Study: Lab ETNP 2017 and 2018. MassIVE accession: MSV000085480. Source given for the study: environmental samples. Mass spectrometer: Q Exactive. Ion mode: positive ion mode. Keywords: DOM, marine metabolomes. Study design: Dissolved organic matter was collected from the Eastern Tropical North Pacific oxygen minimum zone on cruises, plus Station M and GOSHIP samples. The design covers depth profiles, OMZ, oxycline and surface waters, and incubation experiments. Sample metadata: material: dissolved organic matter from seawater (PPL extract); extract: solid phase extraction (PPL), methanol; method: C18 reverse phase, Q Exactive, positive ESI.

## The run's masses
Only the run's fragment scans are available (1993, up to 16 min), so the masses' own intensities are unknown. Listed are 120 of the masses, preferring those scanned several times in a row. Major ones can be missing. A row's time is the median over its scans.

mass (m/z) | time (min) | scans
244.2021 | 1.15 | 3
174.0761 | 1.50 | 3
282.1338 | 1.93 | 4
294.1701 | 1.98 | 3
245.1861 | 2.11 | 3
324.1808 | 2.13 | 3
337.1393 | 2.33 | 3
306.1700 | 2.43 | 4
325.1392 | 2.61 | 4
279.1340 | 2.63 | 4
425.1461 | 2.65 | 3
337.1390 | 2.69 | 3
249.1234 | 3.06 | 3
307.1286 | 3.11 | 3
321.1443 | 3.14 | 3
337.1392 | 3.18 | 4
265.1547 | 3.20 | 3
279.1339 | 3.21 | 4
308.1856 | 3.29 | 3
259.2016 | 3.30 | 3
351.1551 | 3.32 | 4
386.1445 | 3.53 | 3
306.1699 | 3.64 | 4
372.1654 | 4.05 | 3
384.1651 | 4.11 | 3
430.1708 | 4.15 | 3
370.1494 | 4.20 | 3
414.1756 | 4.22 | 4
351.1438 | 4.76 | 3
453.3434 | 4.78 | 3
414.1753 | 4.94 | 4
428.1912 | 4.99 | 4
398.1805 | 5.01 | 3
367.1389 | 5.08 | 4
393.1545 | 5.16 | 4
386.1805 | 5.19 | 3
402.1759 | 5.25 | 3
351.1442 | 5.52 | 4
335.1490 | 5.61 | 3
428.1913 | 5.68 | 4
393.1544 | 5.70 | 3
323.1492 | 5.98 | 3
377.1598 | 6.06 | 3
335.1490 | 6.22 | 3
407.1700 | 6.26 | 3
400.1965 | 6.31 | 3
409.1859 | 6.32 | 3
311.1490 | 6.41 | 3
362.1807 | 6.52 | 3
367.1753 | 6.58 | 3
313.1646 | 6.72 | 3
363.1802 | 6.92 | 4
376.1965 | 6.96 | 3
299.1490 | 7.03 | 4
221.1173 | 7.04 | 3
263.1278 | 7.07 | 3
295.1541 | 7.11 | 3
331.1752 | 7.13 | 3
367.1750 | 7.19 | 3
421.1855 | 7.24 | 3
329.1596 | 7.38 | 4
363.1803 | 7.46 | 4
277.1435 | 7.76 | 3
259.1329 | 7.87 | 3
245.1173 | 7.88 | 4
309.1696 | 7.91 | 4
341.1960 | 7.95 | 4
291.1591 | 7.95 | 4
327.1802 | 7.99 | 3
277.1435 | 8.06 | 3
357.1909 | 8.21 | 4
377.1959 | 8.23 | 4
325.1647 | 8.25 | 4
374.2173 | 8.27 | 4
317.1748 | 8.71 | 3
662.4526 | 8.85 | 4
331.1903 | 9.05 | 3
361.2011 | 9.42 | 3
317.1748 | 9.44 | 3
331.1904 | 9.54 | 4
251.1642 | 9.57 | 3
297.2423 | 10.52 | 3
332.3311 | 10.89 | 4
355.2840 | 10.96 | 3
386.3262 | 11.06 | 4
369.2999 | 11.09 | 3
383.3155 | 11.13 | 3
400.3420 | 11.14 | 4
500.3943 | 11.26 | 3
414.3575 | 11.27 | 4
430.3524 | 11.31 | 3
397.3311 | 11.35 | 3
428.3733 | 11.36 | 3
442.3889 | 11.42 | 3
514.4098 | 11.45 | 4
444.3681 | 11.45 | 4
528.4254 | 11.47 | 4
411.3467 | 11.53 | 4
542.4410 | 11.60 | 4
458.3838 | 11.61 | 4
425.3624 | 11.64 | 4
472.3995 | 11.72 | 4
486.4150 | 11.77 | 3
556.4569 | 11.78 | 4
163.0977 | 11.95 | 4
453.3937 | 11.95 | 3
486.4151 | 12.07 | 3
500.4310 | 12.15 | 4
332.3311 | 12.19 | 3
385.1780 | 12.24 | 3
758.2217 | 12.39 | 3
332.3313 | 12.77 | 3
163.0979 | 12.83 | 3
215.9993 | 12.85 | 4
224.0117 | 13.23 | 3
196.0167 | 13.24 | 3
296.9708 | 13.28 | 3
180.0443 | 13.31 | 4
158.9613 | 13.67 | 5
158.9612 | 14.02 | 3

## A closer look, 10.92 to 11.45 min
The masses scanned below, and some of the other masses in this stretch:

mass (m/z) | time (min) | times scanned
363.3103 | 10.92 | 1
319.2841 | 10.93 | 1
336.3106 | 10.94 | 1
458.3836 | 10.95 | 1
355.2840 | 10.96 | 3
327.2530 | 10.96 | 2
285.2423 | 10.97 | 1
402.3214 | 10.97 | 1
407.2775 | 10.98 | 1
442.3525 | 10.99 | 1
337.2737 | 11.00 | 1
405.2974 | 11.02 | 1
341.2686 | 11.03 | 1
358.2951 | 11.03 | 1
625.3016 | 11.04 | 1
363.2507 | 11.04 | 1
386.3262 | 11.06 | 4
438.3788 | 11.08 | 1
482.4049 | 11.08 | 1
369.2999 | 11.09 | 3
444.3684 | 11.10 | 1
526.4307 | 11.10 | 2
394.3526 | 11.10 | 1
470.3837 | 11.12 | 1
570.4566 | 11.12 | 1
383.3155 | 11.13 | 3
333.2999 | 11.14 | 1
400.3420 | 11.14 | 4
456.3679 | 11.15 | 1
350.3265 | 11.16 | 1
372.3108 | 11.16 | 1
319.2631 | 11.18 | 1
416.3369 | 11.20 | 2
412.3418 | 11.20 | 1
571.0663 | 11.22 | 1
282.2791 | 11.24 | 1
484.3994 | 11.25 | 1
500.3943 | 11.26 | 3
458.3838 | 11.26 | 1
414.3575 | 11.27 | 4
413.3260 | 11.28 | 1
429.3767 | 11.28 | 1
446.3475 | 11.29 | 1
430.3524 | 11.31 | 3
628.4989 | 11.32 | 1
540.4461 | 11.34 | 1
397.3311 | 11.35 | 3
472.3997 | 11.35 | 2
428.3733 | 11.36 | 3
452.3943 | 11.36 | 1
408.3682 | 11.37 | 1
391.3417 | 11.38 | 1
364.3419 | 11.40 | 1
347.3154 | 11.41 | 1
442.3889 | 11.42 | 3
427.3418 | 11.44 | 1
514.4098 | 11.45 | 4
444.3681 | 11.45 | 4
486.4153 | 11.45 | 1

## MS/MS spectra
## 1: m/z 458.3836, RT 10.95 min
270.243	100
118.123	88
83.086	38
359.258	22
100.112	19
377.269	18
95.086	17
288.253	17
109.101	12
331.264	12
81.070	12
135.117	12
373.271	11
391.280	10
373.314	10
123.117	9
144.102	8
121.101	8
Ion C26H52NO5+, likely [M+H]+ of C26H51NO5; structure open.
Peak assignments:
81.070: C6H9+
83.086: C6H11+
95.086: C7H11+
100.112: C6H14N+
109.101: C8H13+
118.123: C6H16NO+
121.101: C9H13+
123.117: C9H15+
135.117: C10H15+
144.102: C7H14NO2+
270.243: C16H32NO2+
288.253: C16H34NO3+

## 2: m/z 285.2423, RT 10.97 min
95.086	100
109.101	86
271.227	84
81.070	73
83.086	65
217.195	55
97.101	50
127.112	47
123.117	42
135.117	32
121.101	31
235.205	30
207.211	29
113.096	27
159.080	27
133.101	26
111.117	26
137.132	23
Ion C17H33O3+, likely [M+H]+ of C17H32O3; structure open.
Structure candidates for C17H32O3 [M+H]+, most likely first:
methyl 12-oxohexadecanoate, CCCCC(=O)CCCCCCCCCCC(=O)OC (0.10)
methyl 11-oxohexadecanoate, CCCCCC(=O)CCCCCCCCCC(=O)OC (0.03)
something else (0.87)
Peak assignments:
81.070: C6H9+
83.086: C6H11+
95.086: C7H11+
97.101: C7H13+
109.101: C8H13+
111.117: C8H15+
113.096: C7H13O+
121.101: C9H13+
123.117: C9H15+
127.112: C8H15O+
133.101: C10H13+
135.117: C10H15+
137.132: C10H17+
207.211: C15H27+
217.195: C16H25+
235.205: C16H27O+
271.227: C16H31O3+

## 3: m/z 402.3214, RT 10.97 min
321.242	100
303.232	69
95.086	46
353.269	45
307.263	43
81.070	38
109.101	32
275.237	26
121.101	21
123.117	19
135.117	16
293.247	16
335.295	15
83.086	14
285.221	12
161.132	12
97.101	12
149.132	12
Ion formula C22H44NO5+; adduct and structure open.
Peak assignments:
81.070: C6H9+
83.086: C6H11+
95.086: C7H11+
97.101: C7H13+
109.101: C8H13+
121.101: C9H13+
123.117: C9H15+
135.117: C10H15+
149.132: C11H17+
161.132: C12H17+
275.237: C19H31O+
285.221: C20H29O+
293.247: C19H33O2+
303.232: C20H31O2+
307.263: C20H35O2+
321.242: C20H33O3+
353.269: C21H37O4+

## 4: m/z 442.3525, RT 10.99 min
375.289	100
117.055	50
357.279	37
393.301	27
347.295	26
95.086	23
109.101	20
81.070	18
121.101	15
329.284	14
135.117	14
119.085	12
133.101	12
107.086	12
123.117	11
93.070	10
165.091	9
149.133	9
Ion formula C25H48NO5+; adduct and structure open.
Peak assignments:
81.070: C6H9+
93.070: C7H9+
95.086: C7H11+
107.086: C8H11+
109.101: C8H13+
117.055: C5H9O3+
119.085: C9H11+
121.101: C9H13+
123.117: C9H15+
133.101: C10H13+
135.117: C10H15+
149.133: C11H17+
165.091: C10H13O2+
329.284: C23H37O+
347.295: C23H39O2+
357.279: C24H37O2+
375.289: C24H39O3+
393.301: C24H41O4+

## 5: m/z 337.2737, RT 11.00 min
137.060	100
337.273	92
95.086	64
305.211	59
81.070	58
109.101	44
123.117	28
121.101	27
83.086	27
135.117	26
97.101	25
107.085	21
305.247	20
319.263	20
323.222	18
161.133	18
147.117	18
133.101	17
Ion formula C21H37O3+; adduct and structure open.
Peak assignments:
81.070: C6H9+
83.086: C6H11+
95.086: C7H11+
97.101: C7H13+
107.085: C8H11+
109.101: C8H13+
121.101: C9H13+
123.117: C9H15+
133.101: C10H13+
135.117: C10H15+
137.060: C8H9O2+
147.117: C11H15+
161.133: C12H17+
305.247: C20H33O2+
319.263: C21H35O2+
337.273: C21H37O3+ (precursor)

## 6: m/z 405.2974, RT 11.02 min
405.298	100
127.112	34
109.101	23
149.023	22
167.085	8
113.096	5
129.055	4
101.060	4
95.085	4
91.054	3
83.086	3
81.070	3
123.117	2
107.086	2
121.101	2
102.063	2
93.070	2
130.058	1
Ion formula C23H42NaO4+; adduct and structure open. This ion alone may not settle the call.
Peak assignments:
81.070: C6H9+
83.086: C6H11+
91.054: C7H7+
93.070: C7H9+
95.085: C7H11+
101.060: C5H9O2+
107.086: C8H11+
109.101: C8H13+
113.096: C7H13O+
121.101: C9H13+
123.117: C9H15+
127.112: C8H15O+
129.055: C6H9O3+
405.298: C23H42NaO4+ (precursor)

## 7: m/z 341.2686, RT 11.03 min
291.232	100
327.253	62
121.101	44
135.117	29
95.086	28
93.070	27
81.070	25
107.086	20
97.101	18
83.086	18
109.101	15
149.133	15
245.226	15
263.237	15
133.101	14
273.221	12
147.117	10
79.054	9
Ion C20H37O4+, likely [M+H]+ of C20H36O4; structure open.
Peak assignments:
79.054: C6H7+
81.070: C6H9+
83.086: C6H11+
93.070: C7H9+
95.086: C7H11+
97.101: C7H13+
107.086: C8H11+
109.101: C8H13+
121.101: C9H13+
133.101: C10H13+
135.117: C10H15+
147.117: C11H15+
149.133: C11H17+
245.226: C18H29+
263.237: C18H31O+
273.221: C19H29O+
291.232: C19H31O2+
327.253: C19H35O4+

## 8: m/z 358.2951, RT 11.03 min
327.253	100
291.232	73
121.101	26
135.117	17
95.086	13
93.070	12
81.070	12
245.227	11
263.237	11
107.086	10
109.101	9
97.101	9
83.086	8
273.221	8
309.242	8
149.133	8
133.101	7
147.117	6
Comes out with scan 7, and the two masses fit one molecule, C20H36O4, as [M+H]+ there and [M+NH4]+ here. That would make the ion C20H40NO4+.
Peak assignments:
81.070: C6H9+
83.086: C6H11+
93.070: C7H9+
95.086: C7H11+
97.101: C7H13+
107.086: C8H11+
109.101: C8H13+
121.101: C9H13+
133.101: C10H13+
135.117: C10H15+
147.117: C11H15+
149.133: C11H17+
245.227: C18H29+
263.237: C18H31O+
273.221: C19H29O+
291.232: C19H31O2+
309.242: C19H33O3+
327.253: C19H35O4+

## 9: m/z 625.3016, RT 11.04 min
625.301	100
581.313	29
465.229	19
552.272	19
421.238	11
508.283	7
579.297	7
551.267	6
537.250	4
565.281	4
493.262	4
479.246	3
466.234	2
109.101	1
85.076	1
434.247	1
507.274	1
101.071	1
Ion C36H41N4O6+, likely [M+H]+ of C36H40N4O6; structure open. Likely class: Tetrapyrroles and derivatives.
Structure candidates for C36H40N4O6 [M+H]+, most likely first:
C=Cc1c(C)c2cc3nc(c(CC(=O)OC)c4nc(cc5[nH]c(cc1[nH]2)c(C)c5CC)C(C)=C4C(=O)O)C(CCC(=O)OC)C3C (0.22)
something else (0.78)
Peak assignments:
85.076: C4H9N2+
101.071: C4H9N2O+
109.101: C8H13+
434.247: C31H32NO+
493.262: C33H35NO3+•
537.250: C32H33N4O4+
552.272: C33H36N4O4+•
565.281: C34H37N4O4+
579.297: C35H39N4O4+
581.313: C35H41N4O4+
625.301: C36H41N4O6+ (precursor)

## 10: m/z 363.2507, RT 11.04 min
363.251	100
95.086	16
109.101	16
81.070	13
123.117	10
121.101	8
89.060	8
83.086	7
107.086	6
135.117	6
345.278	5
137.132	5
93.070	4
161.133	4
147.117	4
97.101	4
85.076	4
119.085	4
Appears at about the same time as scan 7, and together they fit one molecule, C20H36O4, as [M+H]+ there and [M+Na]+ here. The ion is then C20H36NaO4+.
Peak assignments:
81.070: C6H9+
83.086: C6H11+
93.070: C7H9+
95.086: C7H11+
97.101: C7H13+
107.086: C8H11+
109.101: C8H13+
119.085: C9H11+
121.101: C9H13+
123.117: C9H15+
135.117: C10H15+
137.132: C10H17+
147.117: C11H15+
161.133: C12H17+
363.251: C20H36NaO4+ (precursor)

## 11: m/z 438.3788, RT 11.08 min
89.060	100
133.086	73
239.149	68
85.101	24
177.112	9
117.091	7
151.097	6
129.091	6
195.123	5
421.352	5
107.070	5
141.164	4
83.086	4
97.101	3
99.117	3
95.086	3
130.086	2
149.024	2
Ion C23H52NO6+, likely [M+NH4]+ of C23H48O6; structure open. Likely class: Organooxygen compounds.
Peak assignments:
85.101: C6H13+
107.070: C4H11O3+
117.091: C6H13O2+
129.091: C7H13O2+
151.097: C6H15O4+
195.123: C8H19O5+
239.149: C10H23O6+
421.352: C23H49O6+

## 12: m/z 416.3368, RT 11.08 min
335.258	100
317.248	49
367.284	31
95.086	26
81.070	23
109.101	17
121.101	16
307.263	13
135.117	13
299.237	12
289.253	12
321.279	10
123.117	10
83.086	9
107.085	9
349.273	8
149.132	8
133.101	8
Ion formula C23H46NO5+; adduct and structure open.
Peak assignments:
81.070: C6H9+
83.086: C6H11+
95.086: C7H11+
107.085: C8H11+
109.101: C8H13+
121.101: C9H13+
123.117: C9H15+
133.101: C10H13+
135.117: C10H15+
149.132: C11H17+
289.253: C20H33O+
299.237: C21H31O+
307.263: C20H35O2+
317.248: C21H33O2+
321.279: C21H37O2+
335.258: C21H35O3+
349.273: C22H37O3+
367.284: C22H39O4+

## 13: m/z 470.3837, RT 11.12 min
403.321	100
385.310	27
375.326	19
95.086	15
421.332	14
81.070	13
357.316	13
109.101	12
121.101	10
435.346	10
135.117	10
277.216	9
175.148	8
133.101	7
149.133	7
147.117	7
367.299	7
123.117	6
Ion formula C27H52NO5+; adduct and structure open.
Peak assignments:
81.070: C6H9+
95.086: C7H11+
109.101: C8H13+
121.101: C9H13+
123.117: C9H15+
133.101: C10H13+
135.117: C10H15+
147.117: C11H15+
149.133: C11H17+
175.148: C13H19+
357.316: C25H41O+
367.299: C26H39O+
375.326: C25H43O2+
385.310: C26H41O2+
403.321: C26H43O3+
421.332: C26H45O4+
435.346: C27H47O4+

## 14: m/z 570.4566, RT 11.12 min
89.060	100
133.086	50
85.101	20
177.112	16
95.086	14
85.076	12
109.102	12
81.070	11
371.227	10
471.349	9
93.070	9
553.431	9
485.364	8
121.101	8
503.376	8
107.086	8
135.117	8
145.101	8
Ion C29H64NO9+, likely [M+NH4]+ of C29H60O9; structure open. Likely class: Organooxygen compounds.
Peak assignments:
81.070: C6H9+
85.101: C6H13+
89.060: C4H9O2+
93.070: C7H9+
95.086: C7H11+
107.086: C8H11+
109.102: C8H13+
121.101: C9H13+
133.086: C6H13O3+
135.117: C10H15+
145.101: C11H13+
177.112: C8H17O4+
371.227: C16H35O9+
553.431: C29H61O9+

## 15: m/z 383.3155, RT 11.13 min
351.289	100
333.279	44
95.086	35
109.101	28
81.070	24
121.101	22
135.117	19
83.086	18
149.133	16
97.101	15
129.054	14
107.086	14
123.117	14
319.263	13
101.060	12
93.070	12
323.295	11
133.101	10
Ion formula C23H43O4+; adduct and structure open. This scan alone may not settle the call.
Peak assignments:
81.070: C6H9+
83.086: C6H11+
93.070: C7H9+
95.086: C7H11+
97.101: C7H13+
101.060: C5H9O2+
107.086: C8H11+
109.101: C8H13+
121.101: C9H13+
123.117: C9H15+
129.054: C6H9O3+
133.101: C10H13+
135.117: C10H15+
149.133: C11H17+
319.263: C21H35O2+
323.295: C21H39O2+
333.279: C22H37O2+
351.289: C22H39O3+

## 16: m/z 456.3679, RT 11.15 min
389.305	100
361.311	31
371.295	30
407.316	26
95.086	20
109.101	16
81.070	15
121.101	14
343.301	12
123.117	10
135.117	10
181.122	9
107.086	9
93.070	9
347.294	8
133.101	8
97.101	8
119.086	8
Ion formula C26H50NO5+; adduct and structure open.
Peak assignments:
81.070: C6H9+
93.070: C7H9+
95.086: C7H11+
97.101: C7H13+
107.086: C8H11+
109.101: C8H13+
119.086: C9H11+
121.101: C9H13+
123.117: C9H15+
133.101: C10H13+
135.117: C10H15+
181.122: C11H17O2+
347.294: C23H39O2+
361.311: C24H41O2+
371.295: C25H39O2+
389.305: C25H41O3+
407.316: C25H43O4+

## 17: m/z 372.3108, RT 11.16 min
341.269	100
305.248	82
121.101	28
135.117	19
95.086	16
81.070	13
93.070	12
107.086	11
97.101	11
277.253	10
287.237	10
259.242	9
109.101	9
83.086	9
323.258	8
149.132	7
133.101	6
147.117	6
Ion formula C21H42NO4+; adduct and structure open.
Peak assignments:
81.070: C6H9+
83.086: C6H11+
93.070: C7H9+
95.086: C7H11+
97.101: C7H13+
107.086: C8H11+
109.101: C8H13+
121.101: C9H13+
133.101: C10H13+
135.117: C10H15+
147.117: C11H15+
149.132: C11H17+
259.242: C19H31+
277.253: C19H33O+
287.237: C20H31O+
305.248: C20H33O2+
323.258: C20H35O3+
341.269: C20H37O4+

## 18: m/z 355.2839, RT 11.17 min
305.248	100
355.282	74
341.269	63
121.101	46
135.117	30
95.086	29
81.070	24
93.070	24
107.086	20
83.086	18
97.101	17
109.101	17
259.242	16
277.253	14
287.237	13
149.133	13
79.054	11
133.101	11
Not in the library, but it fragments like 11-deoxy Prostaglandin F1-beta (CCCCCC(O)C=CC1CCC(O)C1CCCCCCC(=O)O) offset by +14.0157 = +CH2. (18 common, 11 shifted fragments) That gives C21H38O4 ([M+H]+). The formula is firmer than the structure.
Peak assignments:
79.054: C6H7+
81.070: C6H9+
83.086: C6H11+
93.070: C7H9+
95.086: C7H11+
97.101: C7H13+
107.086: C8H11+
109.101: C8H13+
121.101: C9H13+
133.101: C10H13+
135.117: C10H15+
149.133: C11H17+
287.237: C20H31O+
305.248: C20H33O2+
355.282: C21H39O4+ (precursor)

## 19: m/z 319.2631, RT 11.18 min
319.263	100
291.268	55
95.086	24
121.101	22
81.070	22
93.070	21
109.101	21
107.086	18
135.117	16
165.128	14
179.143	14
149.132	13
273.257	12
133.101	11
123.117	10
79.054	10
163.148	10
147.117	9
Ion formula C21H35O2+; adduct and structure open.
Peak assignments:
79.054: C6H7+
81.070: C6H9+
93.070: C7H9+
95.086: C7H11+
107.086: C8H11+
109.101: C8H13+
121.101: C9H13+
123.117: C9H15+
133.101: C10H13+
135.117: C10H15+
147.117: C11H15+
149.132: C11H17+
163.148: C12H19+
165.128: C11H17O+
179.143: C12H19O+
273.257: C20H33+
291.268: C20H35O+
319.263: C21H35O2+ (precursor)

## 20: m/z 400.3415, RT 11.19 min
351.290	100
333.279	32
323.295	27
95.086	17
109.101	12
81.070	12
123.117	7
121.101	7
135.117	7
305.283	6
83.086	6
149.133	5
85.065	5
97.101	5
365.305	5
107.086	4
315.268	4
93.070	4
Ion formula C23H46NO4+; adduct and structure open.
Peak assignments:
81.070: C6H9+
83.086: C6H11+
85.065: C5H9O+
95.086: C7H11+
97.101: C7H13+
107.086: C8H11+
109.101: C8H13+
121.101: C9H13+
123.117: C9H15+
135.117: C10H15+
149.133: C11H17+
305.283: C21H37O+
323.295: C21H39O2+
333.279: C22H37O2+
351.290: C22H39O3+
365.305: C23H41O3+

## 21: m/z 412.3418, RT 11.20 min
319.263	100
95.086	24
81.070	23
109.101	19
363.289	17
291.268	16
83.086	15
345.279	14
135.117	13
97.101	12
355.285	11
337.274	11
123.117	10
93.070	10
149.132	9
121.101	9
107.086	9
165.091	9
Ion formula probably C24H46NO4+.
Peak assignments:
81.070: C6H9+
83.086: C6H11+
93.070: C7H9+
95.086: C7H11+
97.101: C7H13+
107.086: C8H11+
109.101: C8H13+
121.101: C9H13+
123.117: C9H15+
135.117: C10H15+
149.132: C11H17+
165.091: C10H13O2+
291.268: C20H35O+
319.263: C21H35O2+
337.274: C21H37O3+
345.279: C23H37O2+
355.285: C21H39O4+
363.289: C23H39O3+

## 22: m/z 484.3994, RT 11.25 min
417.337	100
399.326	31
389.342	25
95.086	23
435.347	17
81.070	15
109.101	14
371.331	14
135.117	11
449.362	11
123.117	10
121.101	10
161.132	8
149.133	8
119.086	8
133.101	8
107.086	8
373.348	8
Ion formula C28H54NO5+; adduct and structure open.
Peak assignments:
81.070: C6H9+
95.086: C7H11+
107.086: C8H11+
109.101: C8H13+
119.086: C9H11+
121.101: C9H13+
123.117: C9H15+
133.101: C10H13+
135.117: C10H15+
149.133: C11H17+
161.132: C12H17+
371.331: C26H43O+
389.342: C26H45O2+
399.326: C27H43O2+
417.337: C27H45O3+
435.347: C27H47O4+
449.362: C28H49O4+

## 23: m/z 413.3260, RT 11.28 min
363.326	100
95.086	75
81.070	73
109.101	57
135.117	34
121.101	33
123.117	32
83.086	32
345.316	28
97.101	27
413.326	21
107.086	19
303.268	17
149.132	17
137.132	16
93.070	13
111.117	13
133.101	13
Ion C24H45O5+, likely [M+H]+ of C24H44O5; structure open.
Peak assignments:
81.070: C6H9+
83.086: C6H11+
93.070: C7H9+
95.086: C7H11+
97.101: C7H13+
107.086: C8H11+
109.101: C8H13+
111.117: C8H15+
121.101: C9H13+
123.117: C9H15+
133.101: C10H13+
135.117: C10H15+
137.132: C10H17+
149.132: C11H17+
303.268: C21H35O+
413.326: C24H45O5+ (precursor)

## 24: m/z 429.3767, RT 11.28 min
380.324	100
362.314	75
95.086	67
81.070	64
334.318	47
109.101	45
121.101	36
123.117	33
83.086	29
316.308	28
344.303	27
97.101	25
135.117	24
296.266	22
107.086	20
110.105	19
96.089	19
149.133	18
Small ions: 149.133 C11H17+, 135.117 C10H15+, 123.117 C9H15+, 121.101 C9H13+, 109.101 C8H13+, 107.086 C8H11+, 97.101 C7H13+, 95.086 C7H11+, 83.086 C6H11+, 81.070 C6H9+. No formula scored well. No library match.

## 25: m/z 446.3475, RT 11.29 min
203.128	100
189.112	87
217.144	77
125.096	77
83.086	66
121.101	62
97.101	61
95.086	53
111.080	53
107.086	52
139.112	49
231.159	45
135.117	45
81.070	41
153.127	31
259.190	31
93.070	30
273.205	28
Ion C24H48NO6+, likely [M+NH4]+ of C24H44O6; structure open. Likely class: Fatty Acyls.
Structure candidates for C24H44O6 [M+NH4]+, most likely first:
O=C(O)CCCCCCCCCCCCCOC(=O)CCCCCCCCC(=O)O (in silico) (0.12)
something else (0.88)
Peak assignments:
81.070: C6H9+
83.086: C6H11+
93.070: C7H9+
95.086: C7H11+
97.101: C7H13+
107.086: C8H11+
111.080: C7H11O+
121.101: C9H13+
125.096: C8H13O+
135.117: C10H15+
139.112: C9H15O+
153.127: C10H17O+
189.112: C9H17O4+
203.128: C10H19O4+
217.144: C11H21O4+
231.159: C12H23O4+
259.190: C14H27O4+
273.205: C15H29O4+

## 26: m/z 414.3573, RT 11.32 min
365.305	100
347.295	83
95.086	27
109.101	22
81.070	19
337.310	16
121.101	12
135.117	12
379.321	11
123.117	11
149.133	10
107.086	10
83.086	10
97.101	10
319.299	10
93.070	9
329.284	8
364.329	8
Ion C24H48NO4+, likely [M+NH4]+ of C24H44O4; structure open.
Peak assignments:
81.070: C6H9+
83.086: C6H11+
93.070: C7H9+
95.086: C7H11+
97.101: C7H13+
107.086: C8H11+
109.101: C8H13+
121.101: C9H13+
123.117: C9H15+
135.117: C10H15+
149.133: C11H17+
319.299: C22H39O+
329.284: C23H37O+
337.310: C22H41O2+
347.295: C23H39O2+
365.305: C23H41O3+
379.321: C24H43O3+

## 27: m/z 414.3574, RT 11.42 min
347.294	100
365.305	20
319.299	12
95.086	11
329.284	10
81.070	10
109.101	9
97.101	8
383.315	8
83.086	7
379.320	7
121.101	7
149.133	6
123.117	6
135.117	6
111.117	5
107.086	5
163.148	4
Ion formula C24H48NO4+; adduct and structure open.
Peak assignments:
81.070: C6H9+
83.086: C6H11+
95.086: C7H11+
97.101: C7H13+
107.086: C8H11+
109.101: C8H13+
111.117: C8H15+
121.101: C9H13+
123.117: C9H15+
135.117: C10H15+
149.133: C11H17+
163.148: C12H19+
319.299: C22H39O+
329.284: C23H37O+
347.294: C23H39O2+
365.305: C23H41O3+
379.320: C24H43O3+
383.315: C23H43O4+

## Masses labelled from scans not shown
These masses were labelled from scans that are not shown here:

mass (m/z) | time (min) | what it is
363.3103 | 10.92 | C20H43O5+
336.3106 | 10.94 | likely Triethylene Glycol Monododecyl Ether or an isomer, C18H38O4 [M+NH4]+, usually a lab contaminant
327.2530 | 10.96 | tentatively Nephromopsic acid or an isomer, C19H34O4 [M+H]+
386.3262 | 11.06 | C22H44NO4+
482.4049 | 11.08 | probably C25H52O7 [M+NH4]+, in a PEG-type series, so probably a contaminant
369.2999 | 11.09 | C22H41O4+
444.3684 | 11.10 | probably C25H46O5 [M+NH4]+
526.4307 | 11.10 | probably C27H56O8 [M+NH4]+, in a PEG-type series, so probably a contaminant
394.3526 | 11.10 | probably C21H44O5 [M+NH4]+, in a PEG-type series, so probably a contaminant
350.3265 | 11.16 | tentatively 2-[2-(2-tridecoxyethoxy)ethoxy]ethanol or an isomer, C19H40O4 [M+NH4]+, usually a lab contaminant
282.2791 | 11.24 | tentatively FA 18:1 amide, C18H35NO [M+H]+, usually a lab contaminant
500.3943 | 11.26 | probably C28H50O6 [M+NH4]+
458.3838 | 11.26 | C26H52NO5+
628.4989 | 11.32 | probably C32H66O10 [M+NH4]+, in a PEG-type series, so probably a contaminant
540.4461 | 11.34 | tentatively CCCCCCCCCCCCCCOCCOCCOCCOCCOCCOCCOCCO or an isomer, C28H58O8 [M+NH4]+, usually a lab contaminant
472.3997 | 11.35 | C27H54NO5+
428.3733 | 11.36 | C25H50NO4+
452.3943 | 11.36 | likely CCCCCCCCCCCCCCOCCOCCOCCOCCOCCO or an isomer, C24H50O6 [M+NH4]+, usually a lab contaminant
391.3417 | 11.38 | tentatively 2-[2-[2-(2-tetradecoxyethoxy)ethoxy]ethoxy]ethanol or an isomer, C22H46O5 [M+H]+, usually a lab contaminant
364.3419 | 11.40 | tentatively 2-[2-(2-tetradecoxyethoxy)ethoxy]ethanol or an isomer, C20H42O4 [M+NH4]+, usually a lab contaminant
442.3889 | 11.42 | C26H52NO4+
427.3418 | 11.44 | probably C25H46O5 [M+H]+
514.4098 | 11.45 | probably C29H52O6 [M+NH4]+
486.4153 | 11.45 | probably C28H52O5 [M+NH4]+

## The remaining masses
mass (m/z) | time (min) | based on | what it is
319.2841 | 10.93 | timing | probably [M+H]+ of the molecule that gives 336.3106 (likely Triethylene Glycol Monododecyl Ether or an isomer), usually a lab contaminant
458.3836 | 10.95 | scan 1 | probably C26H51NO5 [M+H]+
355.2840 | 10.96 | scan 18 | probably C21H38O4 [M+H]+
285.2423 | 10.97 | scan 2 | probably C17H32O3 [M+H]+
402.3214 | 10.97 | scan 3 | C22H44NO5+
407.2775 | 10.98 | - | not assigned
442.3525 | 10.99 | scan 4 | C25H48NO5+
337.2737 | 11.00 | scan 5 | C21H37O3+
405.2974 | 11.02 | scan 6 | probably C23H42NaO4+
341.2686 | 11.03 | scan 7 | probably C20H36O4 [M+H]+
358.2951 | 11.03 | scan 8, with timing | probably [M+NH4]+ of the molecule that gives 341.2686 (C20H36O4)
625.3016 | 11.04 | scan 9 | probably C36H40N4O6 [M+H]+
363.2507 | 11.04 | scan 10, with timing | probably [M+Na]+ of the molecule that gives 341.2686 (C20H36O4)
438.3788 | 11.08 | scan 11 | probably C23H48O6 [M+NH4]+, in a PEG-type series, so probably a contaminant
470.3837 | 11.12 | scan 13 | C27H52NO5+
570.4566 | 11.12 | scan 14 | probably C29H60O9 [M+NH4]+, in a PEG-type series, so probably a contaminant
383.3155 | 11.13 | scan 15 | probably C23H43O4+
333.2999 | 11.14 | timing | probably [M+H]+ of the molecule that gives 350.3265 (tentatively 2-[2-(2-tridecoxyethoxy)ethoxy]ethanol or an isomer), usually a lab contaminant
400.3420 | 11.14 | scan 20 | C23H46NO4+
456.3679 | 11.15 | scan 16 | C26H50NO5+
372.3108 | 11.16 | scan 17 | C21H42NO4+
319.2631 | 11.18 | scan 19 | C21H35O2+
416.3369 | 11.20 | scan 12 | C23H46NO5+
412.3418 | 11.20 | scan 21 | tentatively C24H46NO4+
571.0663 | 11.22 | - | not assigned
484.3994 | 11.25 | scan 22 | C28H54NO5+
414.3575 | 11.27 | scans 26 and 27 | probably C24H44O4 [M+NH4]+
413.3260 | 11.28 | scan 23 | probably C24H44O5 [M+H]+
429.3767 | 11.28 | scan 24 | not assigned
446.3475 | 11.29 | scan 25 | probably C24H44O6 [M+NH4]+
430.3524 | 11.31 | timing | probably [M+NH4]+ of the molecule that gives 413.3260 (C24H44O5)
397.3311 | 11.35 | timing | probably [M+H]+ of the molecule that gives 414.3575 (C24H44O4)
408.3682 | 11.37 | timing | probably [M+NH4]+ of the molecule that gives 391.3417 (C22H46O5), usually a lab contaminant
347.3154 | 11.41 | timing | probably [M+H]+ of the molecule that gives 364.3419 (tentatively 2-[2-(2-tetradecoxyethoxy)ethoxy]ethanol or an isomer), usually a lab contaminant
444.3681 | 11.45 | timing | probably [M+NH4]+ of the molecule that gives 427.3418 (C25H46O5)

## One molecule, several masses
- At 10.94 min, 2 masses probably come from one molecule, likely Triethylene Glycol Monododecyl Ether or an isomer (C18H38O4), usually a lab contaminant: 336.3106 [M+NH4]+ and 319.2841 [M+H]+.
- At 11.03 min, 3 masses probably come from one molecule, C20H36O4: 341.2686 [M+H]+, 363.2507 [M+Na]+ and 358.2951 [M+NH4]+.
- At 11.16 min, 2 masses probably come from one molecule, tentatively 2-[2-(2-tridecoxyethoxy)ethoxy]ethanol or an isomer (C19H40O4), usually a lab contaminant: 350.3265 [M+NH4]+ and 333.2999 [M+H]+.
- At 11.27 min, 2 masses probably come from one molecule, C24H44O4: 414.3575 [M+NH4]+ and 397.3311 [M+H]+.
- At 11.28 min, 2 masses probably come from one molecule, C24H44O5: 413.3260 [M+H]+ and 430.3524 [M+NH4]+.
- At 11.38 min, 2 masses probably come from one molecule, tentatively 2-[2-[2-(2-tetradecoxyethoxy)ethoxy]ethoxy]ethanol or an isomer (C22H46O5), usually a lab contaminant: 391.3417 [M+H]+ and 408.3682 [M+NH4]+.
- At 11.40 min, 2 masses probably come from one molecule, tentatively 2-[2-(2-tetradecoxyethoxy)ethoxy]ethanol or an isomer (C20H42O4), usually a lab contaminant: 364.3419 [M+NH4]+ and 347.3154 [M+H]+.
- At 11.44 min, 2 masses probably come from one molecule, C25H46O5: 427.3418 [M+H]+ and 444.3681 [M+NH4]+.